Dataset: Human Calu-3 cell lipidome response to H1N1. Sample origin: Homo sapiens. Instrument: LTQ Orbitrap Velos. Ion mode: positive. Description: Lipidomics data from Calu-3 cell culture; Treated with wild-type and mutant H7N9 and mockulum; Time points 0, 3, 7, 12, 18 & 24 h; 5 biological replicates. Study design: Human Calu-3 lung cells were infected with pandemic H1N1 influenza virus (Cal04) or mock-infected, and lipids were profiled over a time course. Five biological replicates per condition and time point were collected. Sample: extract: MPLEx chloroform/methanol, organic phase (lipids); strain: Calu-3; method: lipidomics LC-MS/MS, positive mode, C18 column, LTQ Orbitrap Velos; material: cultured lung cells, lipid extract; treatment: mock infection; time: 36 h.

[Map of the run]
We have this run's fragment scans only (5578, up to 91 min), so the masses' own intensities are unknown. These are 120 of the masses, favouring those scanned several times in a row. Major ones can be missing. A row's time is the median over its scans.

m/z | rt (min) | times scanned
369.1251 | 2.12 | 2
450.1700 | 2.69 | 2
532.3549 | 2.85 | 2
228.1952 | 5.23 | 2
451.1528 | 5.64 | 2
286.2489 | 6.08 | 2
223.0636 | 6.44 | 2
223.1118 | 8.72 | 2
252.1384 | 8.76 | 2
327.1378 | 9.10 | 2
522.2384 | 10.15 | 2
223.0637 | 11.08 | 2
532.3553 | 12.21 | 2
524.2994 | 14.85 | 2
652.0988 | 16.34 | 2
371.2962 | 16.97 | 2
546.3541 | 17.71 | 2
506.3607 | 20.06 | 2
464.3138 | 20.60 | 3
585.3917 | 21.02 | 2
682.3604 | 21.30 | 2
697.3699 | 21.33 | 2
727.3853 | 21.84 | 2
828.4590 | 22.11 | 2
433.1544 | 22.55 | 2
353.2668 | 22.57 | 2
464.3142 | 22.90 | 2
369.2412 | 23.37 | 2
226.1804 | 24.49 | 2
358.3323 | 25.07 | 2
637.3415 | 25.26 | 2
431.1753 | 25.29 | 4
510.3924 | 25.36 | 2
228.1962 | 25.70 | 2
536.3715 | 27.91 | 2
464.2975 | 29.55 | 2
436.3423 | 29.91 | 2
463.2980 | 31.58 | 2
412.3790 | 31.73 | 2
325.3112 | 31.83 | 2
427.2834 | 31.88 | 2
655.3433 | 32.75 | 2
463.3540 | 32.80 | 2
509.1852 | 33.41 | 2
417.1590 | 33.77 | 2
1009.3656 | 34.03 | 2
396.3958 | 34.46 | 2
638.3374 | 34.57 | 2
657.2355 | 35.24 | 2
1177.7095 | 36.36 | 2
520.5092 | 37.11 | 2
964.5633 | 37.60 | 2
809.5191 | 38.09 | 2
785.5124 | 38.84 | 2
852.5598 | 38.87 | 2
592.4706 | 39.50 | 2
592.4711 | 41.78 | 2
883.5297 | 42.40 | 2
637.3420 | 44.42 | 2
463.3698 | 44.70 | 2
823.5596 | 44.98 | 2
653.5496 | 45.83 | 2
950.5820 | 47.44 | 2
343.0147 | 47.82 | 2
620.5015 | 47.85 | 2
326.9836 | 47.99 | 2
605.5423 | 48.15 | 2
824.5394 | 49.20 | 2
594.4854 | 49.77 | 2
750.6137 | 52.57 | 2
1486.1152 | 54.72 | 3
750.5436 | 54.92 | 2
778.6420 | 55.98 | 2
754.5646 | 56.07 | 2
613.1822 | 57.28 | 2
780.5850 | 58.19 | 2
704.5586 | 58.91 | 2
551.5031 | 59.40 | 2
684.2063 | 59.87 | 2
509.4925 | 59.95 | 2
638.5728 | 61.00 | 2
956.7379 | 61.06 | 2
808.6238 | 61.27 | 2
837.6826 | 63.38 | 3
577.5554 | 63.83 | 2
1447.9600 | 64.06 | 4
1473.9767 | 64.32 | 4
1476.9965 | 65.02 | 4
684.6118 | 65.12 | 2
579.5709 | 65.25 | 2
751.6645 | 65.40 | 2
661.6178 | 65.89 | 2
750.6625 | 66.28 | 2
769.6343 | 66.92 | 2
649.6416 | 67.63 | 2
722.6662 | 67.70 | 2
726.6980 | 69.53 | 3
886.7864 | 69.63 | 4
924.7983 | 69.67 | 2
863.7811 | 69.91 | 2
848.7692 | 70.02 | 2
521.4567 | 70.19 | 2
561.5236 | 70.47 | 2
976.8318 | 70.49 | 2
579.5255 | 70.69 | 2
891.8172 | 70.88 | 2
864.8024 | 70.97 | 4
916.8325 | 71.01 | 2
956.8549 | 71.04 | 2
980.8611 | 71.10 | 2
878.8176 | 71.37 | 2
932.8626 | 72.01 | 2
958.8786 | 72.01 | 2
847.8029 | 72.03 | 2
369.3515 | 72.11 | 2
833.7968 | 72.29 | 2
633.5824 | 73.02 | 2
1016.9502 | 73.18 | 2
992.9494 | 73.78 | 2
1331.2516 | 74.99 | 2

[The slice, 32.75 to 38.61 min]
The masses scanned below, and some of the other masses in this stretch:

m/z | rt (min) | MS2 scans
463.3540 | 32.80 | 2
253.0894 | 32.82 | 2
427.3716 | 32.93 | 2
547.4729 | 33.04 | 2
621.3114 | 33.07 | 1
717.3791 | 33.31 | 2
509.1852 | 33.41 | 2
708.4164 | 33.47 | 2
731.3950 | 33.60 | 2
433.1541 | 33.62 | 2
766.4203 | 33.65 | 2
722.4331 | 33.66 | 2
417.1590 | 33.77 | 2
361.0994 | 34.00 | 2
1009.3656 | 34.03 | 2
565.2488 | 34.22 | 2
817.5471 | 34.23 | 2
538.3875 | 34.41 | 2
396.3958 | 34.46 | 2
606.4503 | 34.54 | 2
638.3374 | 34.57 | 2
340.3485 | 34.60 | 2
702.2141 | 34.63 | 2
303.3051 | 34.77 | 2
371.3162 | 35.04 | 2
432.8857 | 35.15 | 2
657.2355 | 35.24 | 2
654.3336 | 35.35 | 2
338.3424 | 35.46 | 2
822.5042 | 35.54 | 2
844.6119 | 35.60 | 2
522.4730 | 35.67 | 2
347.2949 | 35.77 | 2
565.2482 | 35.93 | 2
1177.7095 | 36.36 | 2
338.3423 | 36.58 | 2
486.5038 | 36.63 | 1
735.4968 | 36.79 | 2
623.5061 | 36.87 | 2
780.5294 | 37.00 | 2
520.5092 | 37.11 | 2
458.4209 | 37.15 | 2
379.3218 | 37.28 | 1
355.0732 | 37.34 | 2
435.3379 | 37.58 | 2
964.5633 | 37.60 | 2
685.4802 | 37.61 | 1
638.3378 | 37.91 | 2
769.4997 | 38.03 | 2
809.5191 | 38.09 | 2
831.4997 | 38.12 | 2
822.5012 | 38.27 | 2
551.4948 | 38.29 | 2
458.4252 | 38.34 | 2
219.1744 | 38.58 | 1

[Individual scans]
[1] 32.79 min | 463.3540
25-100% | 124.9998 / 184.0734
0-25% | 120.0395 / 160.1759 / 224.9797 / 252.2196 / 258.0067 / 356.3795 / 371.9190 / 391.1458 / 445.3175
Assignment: Tentative formulas, best first: C25H52O5P+, score 0.08.

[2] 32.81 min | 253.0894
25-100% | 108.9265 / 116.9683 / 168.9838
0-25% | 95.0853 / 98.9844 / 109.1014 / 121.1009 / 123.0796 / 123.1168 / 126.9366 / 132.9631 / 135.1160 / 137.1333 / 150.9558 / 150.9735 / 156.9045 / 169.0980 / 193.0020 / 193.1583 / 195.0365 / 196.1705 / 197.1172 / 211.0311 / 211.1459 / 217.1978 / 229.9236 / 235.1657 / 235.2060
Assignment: By mass alone: 123.1168 C9H15+, 109.1014 C8H13+, 95.0853 C7H11+.

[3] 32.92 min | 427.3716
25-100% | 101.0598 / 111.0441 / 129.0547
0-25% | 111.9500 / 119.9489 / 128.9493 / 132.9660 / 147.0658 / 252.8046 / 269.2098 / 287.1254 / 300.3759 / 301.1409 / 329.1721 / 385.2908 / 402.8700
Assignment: By mass alone: 129.0547 C6H9O3+, 111.0441 C6H7O2+, 101.0598 C5H9O2+.

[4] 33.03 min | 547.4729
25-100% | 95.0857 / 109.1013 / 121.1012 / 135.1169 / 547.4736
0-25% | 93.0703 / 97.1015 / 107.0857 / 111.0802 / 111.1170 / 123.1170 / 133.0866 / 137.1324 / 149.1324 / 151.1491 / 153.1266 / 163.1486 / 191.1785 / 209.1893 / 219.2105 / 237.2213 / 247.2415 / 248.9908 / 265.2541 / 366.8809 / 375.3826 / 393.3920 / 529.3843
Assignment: C35H63O4+; most likely C35H64O5 as [M+H-H2O]+. No structure assigned. Likely class: Glycerolipids.
Peak assignments: 93.0703 C7H9+; 95.0857 C7H11+; 97.1015 C7H13+; 107.0857 C8H11+; 109.1013 C8H13+; 111.0802 C7H11O+; 111.1170 C8H15+; 121.1012 C9H13+; 123.1170 C9H15+; 135.1169 C10H15+; 137.1324 C10H17+; 149.1324 C11H17+; 151.1491 C11H19+; 153.1266 C10H17O+; 163.1486 C12H19+; 191.1785 C14H23+; 209.1893 C14H25O+; 219.2105 C16H27+; 237.2213 C16H29O+; 247.2415 C18H31+; 547.4736 C35H63O4+ precursor

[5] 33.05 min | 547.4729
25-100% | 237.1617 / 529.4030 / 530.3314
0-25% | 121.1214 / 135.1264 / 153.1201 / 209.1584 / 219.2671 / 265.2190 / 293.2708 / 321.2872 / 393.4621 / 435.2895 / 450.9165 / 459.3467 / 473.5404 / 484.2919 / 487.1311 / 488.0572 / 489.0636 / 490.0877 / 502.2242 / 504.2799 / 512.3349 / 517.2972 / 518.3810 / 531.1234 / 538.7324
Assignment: Composition C35H63O4+; not identified further. This scan alone may not settle the call.

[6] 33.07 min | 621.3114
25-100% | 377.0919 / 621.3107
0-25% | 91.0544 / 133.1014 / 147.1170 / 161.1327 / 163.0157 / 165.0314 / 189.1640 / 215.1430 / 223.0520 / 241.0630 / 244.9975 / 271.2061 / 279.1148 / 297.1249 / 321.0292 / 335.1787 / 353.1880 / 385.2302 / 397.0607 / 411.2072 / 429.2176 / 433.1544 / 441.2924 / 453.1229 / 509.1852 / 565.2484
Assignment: C33H51O7P2+; most likely C33H50O7P2 as [M+H]+. No structure assigned. This scan alone may not settle the call.
Candidates for C33H50O7P2 [M+H]+, with the chance of each: CC(C)(C)c1ccc(OP2OCC3(CO2)COP(=O)(Oc2ccc(C(C)(C)C)cc2C(C)(C)C)OC3)c(C(C)(C)C)c1 (29%); CC(C)(C)c1ccc(OP2(=O)OCC3(CO2)COP(=O)(c2ccc(C(C)(C)C)cc2C(C)(C)C)OC3)c(C(C)(C)C)c1 (in silico) (3%); other (68%)
Peak assignments: 147.1170 C11H15+; 165.0314 C5H10O4P+; 189.1640 C14H21+; 223.0520 C11H12O3P+; 241.0630 C11H14O4P+; 244.9975 C5H11O7P2+; 271.2061 C19H27O+; 279.1148 C15H20O3P+; 297.1249 C15H22O4P+; 321.0292 C11H15O7P2+; 353.1880 C19H30O4P+; 377.0919 C15H23O7P2+; 397.0607 C17H19O7P2+; 433.1544 C19H31O7P2+; 453.1229 C21H27O7P2+; 509.1852 C25H35O7P2+; 565.2484 C29H43O7P2+ loss of C4H8; 621.3107 C33H51O7P2+ precursor

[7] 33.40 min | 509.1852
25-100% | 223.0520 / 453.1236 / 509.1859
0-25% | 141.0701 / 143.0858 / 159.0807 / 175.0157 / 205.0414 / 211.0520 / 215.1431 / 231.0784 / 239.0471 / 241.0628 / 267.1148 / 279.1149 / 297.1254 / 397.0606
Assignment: Reads as metal adduct ion.

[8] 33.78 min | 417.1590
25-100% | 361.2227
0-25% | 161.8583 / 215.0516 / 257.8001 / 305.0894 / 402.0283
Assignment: Best ion formula, uncertain: C19H31O6P2+. This scan alone may not settle the call. Much of the strong signal is not assigned to this ion.

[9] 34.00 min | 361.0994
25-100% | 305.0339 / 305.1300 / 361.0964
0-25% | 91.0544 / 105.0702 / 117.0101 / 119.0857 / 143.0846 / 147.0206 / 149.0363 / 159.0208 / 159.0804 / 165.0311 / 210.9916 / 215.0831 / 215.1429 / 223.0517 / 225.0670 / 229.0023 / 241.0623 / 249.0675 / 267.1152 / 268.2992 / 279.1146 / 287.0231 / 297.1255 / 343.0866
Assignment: Likely calcium adduct ion: CaC17H21O6+.

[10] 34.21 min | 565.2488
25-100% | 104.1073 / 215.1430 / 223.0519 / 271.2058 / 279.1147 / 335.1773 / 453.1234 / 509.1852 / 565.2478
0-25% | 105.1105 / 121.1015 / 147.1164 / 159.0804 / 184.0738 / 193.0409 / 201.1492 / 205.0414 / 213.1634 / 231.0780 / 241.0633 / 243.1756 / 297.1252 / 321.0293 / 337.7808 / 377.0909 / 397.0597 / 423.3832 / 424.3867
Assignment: Best ion formula, uncertain: C29H43O7P2+.
Peak assignments: 159.0804 C11H11O+; 201.1492 C11H21O3+; 213.1634 C16H21+; 215.1430 C15H19O+; 223.0519 C11H12O3P+; 231.0780 C10H16O4P+; 241.0633 C11H14O4P+; 243.1756 C17H23O+; 271.2058 C19H27O+; 279.1147 C15H20O3P+; 297.1252 C15H22O4P+; 335.1773 C19H28O3P+; 377.0909 C15H23O7P2+; 397.0597 C17H19O7P2+; 453.1234 C21H27O7P2+; 509.1852 C25H35O7P2+ loss of C4H8; 565.2478 C29H43O7P2+ precursor

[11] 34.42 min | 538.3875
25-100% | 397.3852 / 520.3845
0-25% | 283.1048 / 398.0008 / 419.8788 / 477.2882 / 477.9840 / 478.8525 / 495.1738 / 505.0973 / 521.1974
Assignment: Composition C27H57NO7P+; not identified further. This scan alone may not settle the call.

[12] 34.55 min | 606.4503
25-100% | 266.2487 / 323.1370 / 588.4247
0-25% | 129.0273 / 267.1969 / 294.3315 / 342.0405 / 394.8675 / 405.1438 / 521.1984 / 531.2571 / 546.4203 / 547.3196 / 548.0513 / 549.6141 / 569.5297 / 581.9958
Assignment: Composition C32H65NO7P+; not identified further. This scan alone may not settle the call.

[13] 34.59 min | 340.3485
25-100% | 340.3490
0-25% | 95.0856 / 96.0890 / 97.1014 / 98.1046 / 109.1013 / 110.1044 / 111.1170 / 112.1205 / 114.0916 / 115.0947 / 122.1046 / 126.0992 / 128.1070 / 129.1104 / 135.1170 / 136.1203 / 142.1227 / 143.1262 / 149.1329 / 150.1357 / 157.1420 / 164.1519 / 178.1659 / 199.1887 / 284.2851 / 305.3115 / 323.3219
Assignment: Neutral losses: NH3 to 323.3219, H2O + NH3 to 305.3115. By mass alone: 135.1170 C10H15+, 128.1070 C7H14NO+, 114.0916 C6H12NO+, 111.1170 C8H15+, 109.1013 C8H13+, 97.1014 C7H13+, 95.0856 C7H11+.

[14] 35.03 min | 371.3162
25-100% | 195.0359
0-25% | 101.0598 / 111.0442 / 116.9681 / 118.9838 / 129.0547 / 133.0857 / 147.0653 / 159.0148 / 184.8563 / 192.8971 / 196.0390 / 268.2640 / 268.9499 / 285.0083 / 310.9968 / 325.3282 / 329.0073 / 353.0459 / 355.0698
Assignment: Composition C22H43O4+; not identified further. Much of the strong signal is not assigned to this ion.

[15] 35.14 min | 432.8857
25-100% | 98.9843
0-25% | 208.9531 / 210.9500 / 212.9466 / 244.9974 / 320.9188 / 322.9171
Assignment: Reads as inorganic or metal-containing ion.

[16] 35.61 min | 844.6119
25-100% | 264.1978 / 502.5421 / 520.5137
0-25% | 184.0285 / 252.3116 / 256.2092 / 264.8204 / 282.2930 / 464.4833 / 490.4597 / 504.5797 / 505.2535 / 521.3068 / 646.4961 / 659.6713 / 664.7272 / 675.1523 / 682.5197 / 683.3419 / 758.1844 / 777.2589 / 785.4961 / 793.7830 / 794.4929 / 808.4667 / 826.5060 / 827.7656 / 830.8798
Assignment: Composition C46H86NO12+; not identified further. This scan alone may not settle the call.

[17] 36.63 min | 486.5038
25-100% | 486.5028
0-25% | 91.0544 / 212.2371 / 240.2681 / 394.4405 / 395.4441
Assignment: C34H64N+; most likely C34H64N as [M]+. No structure assigned. Likely class: Benzene and substituted derivatives.
Candidates for C34H64N [M]+, with the chance of each: benzyl-methyl-di(tridecyl)azanium, CCCCCCCCCCCCC[N+](C)(CCCCCCCCCCCCC)Cc1ccccc1 (20%); CCCCCCCCCCCCCC[N+](C)(CCCCCCCCCCCC)Cc1ccccc1 (in silico) (15%); other (65%)
Peak assignments: 91.0544 C7H7+; 212.2371 C14H30N+; 240.2681 C16H34N+; 394.4405 C27H56N+ loss of C7H8; 486.5028 C34H64N+ precursor

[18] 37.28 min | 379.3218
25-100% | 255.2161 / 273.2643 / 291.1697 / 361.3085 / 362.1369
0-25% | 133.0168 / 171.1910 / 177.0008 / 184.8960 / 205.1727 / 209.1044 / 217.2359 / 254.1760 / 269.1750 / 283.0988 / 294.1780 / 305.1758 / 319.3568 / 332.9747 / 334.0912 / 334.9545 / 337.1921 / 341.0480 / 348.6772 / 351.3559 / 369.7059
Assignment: Tentative formulas, best first: C24H43O3+, score 0.41.

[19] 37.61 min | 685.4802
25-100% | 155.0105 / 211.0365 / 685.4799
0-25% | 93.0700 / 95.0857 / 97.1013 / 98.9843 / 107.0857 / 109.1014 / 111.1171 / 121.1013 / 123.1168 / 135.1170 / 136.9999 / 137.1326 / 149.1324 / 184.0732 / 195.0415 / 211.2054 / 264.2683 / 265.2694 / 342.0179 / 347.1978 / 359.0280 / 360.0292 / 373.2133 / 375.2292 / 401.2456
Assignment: Likely the lipid PA 35:3 (C38H69O8P, [M+H]+).
Peak assignments: 95.0857 C7H11+; 97.1013 C7H13+; 98.9843 H4O4P+; 109.1014 C8H13+; 111.1171 C8H15+; 121.1013 C9H13+; 123.1168 C9H15+; 135.1170 C10H15+; 136.9999 C3H6O4P+; 155.0105 C3H8O5P+; 195.0415 C6H12O5P+; 211.0365 C6H12O6P+; 211.2054 C14H27O+; 347.1978 C17H32O5P+; 375.2292 C19H36O5P+; 401.2456 C21H38O5P+; 685.4799 C38H70O8P+ precursor

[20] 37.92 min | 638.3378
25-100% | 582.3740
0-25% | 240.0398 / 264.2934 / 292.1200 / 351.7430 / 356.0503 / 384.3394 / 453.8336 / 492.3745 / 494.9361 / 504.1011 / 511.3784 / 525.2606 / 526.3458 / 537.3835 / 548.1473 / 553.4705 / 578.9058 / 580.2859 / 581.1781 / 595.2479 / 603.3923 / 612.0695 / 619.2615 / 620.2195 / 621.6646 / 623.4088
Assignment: Best ion formula, uncertain: C33H54NO7P2+. This ion alone may not settle the call. Much of the strong signal is not assigned to this ion.

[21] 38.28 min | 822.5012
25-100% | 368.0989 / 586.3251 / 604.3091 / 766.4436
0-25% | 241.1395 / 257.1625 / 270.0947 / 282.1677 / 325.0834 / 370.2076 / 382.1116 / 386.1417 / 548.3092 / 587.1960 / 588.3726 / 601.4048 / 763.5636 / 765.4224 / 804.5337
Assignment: C48H69N3NaO7+; most likely C48H69N3O7 as [M+Na]+. No structure assigned. This scan alone may not settle the call.
Candidates for C48H69N3O7 [M+Na]+, with the chance of each: CC(C)(C)c1cc(Cn2c(=O)n(Cc3cc(C(C)(C)C)c(O)c(C(C)(C)C)c3)c(=O)n(Cc3cc(C(C)(C)C)c(O)c(C(C)(C)CO)c3)c2=O)cc(C(C)(C)C)c1O (in silico) (5%); CC(C)(C)c1cc(Cn2c(=O)n(Cc3cc(C(C)(C)C)c(O)c(C(C)(C)C)c3)c(=O)n(C(O)c3cc(C(C)(C)C)c(O)c(C(C)(C)C)c3)c2=O)cc(C(C)(C)C)c1O (in silico) (3%); CC(C)(C)c1cc(Cn2c(=O)n(Cc3cc(C(C)(C)C)c(O)c(C(C)(C)C)c3)c(=O)n(Cc3cc(C(C)(C)C)c(O)c(C(C)(C)C)c3O)c2=O)cc(C(C)(C)C)c1O (in silico) (3%); other (89%)
Peak assignments: 368.0989 C20H15N3NaO3+; 386.1417 C27H18N2O+•; 766.4436 C44H61N3NaO7+ loss of C4H8

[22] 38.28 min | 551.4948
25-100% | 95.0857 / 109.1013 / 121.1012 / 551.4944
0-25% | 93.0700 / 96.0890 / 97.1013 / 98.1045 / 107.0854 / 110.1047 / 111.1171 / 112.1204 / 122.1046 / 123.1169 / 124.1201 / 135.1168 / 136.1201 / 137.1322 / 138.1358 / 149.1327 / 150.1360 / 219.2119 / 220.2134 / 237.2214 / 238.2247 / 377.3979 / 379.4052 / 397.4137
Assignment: By mass alone: 149.1327 C11H17+, 137.1322 C10H17+, 135.1168 C10H15+, 123.1169 C9H15+, 121.1012 C9H13+, 111.1171 C8H15+, 109.1013 C8H13+, 107.0854 C8H11+, 97.1013 C7H13+, 95.0857 C7H11+, 93.0700 C7H9+.

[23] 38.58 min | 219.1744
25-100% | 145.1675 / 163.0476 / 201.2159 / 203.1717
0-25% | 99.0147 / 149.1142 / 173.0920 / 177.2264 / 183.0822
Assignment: Best ion formula, uncertain: C15H23O+. Much of the strong signal is not assigned to this ion.

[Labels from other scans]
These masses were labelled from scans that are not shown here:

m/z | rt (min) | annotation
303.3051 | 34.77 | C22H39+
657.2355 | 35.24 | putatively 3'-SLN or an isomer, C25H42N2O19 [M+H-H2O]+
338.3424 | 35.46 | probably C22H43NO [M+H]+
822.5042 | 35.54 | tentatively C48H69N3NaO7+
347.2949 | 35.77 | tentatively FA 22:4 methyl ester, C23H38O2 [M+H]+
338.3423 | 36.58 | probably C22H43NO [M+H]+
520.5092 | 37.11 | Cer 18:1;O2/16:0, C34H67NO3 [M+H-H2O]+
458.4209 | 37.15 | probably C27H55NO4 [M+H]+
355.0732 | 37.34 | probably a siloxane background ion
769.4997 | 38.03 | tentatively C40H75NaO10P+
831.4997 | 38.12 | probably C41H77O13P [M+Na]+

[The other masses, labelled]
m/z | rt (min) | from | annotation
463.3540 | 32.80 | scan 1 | unknown
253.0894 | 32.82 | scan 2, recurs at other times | unknown (perhaps background, or a peak's tail)
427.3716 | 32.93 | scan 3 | unknown
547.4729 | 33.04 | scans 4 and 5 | probably C35H64O5 [M+H-H2O]+
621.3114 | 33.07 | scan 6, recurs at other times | probably C33H50O7P2 [M+H]+ (perhaps background, or a peak's tail)
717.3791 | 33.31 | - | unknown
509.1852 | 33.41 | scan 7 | probably a metal adduct ion
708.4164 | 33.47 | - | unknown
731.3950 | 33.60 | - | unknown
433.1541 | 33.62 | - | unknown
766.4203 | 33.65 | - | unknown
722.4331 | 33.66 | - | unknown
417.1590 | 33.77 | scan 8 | tentatively C19H31O6P2+ (the spectrum may be mixed)
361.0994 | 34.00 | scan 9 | probably a calcium adduct ion
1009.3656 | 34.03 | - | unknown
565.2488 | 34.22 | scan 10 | tentatively C29H43O7P2+
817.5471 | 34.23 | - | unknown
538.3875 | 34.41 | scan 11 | probably C27H57NO7P+
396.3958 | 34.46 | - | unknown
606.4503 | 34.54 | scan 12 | probably C32H65NO7P+
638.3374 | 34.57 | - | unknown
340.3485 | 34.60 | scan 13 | unknown
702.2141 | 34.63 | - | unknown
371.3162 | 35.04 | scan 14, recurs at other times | probably C22H43O4+ (the spectrum may be mixed) (perhaps background, or a peak's tail)
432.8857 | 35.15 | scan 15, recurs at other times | probably an inorganic or metal-containing ion (perhaps background, or a peak's tail)
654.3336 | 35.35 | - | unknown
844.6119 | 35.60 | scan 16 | probably C46H86NO12+
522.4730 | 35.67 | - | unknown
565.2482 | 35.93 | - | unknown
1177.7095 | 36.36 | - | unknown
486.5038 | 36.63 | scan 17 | probably C34H64N [M]+
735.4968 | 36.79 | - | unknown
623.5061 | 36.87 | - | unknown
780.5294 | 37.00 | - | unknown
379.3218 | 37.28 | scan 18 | unknown
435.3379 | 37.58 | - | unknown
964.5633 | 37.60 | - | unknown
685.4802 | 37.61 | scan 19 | likely PA 35:3, C38H69O8P [M+H]+
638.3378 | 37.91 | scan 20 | tentatively C33H54NO7P2+ (the spectrum may be mixed)
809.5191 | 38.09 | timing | probably [M+H]+ of the molecule that gives 831.4997 (C41H77O13P)
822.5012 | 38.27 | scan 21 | probably C48H69N3O7 [M+Na]+
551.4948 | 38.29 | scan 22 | unknown
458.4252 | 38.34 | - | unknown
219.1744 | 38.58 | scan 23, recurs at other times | tentatively C15H23O+ (the spectrum may be mixed) (perhaps background, or a peak's tail)

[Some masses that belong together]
- At 38.12 min, 2 masses probably come from one molecule, C41H77O13P: 831.4997 [M+Na]+ and 809.5191 [M+H]+.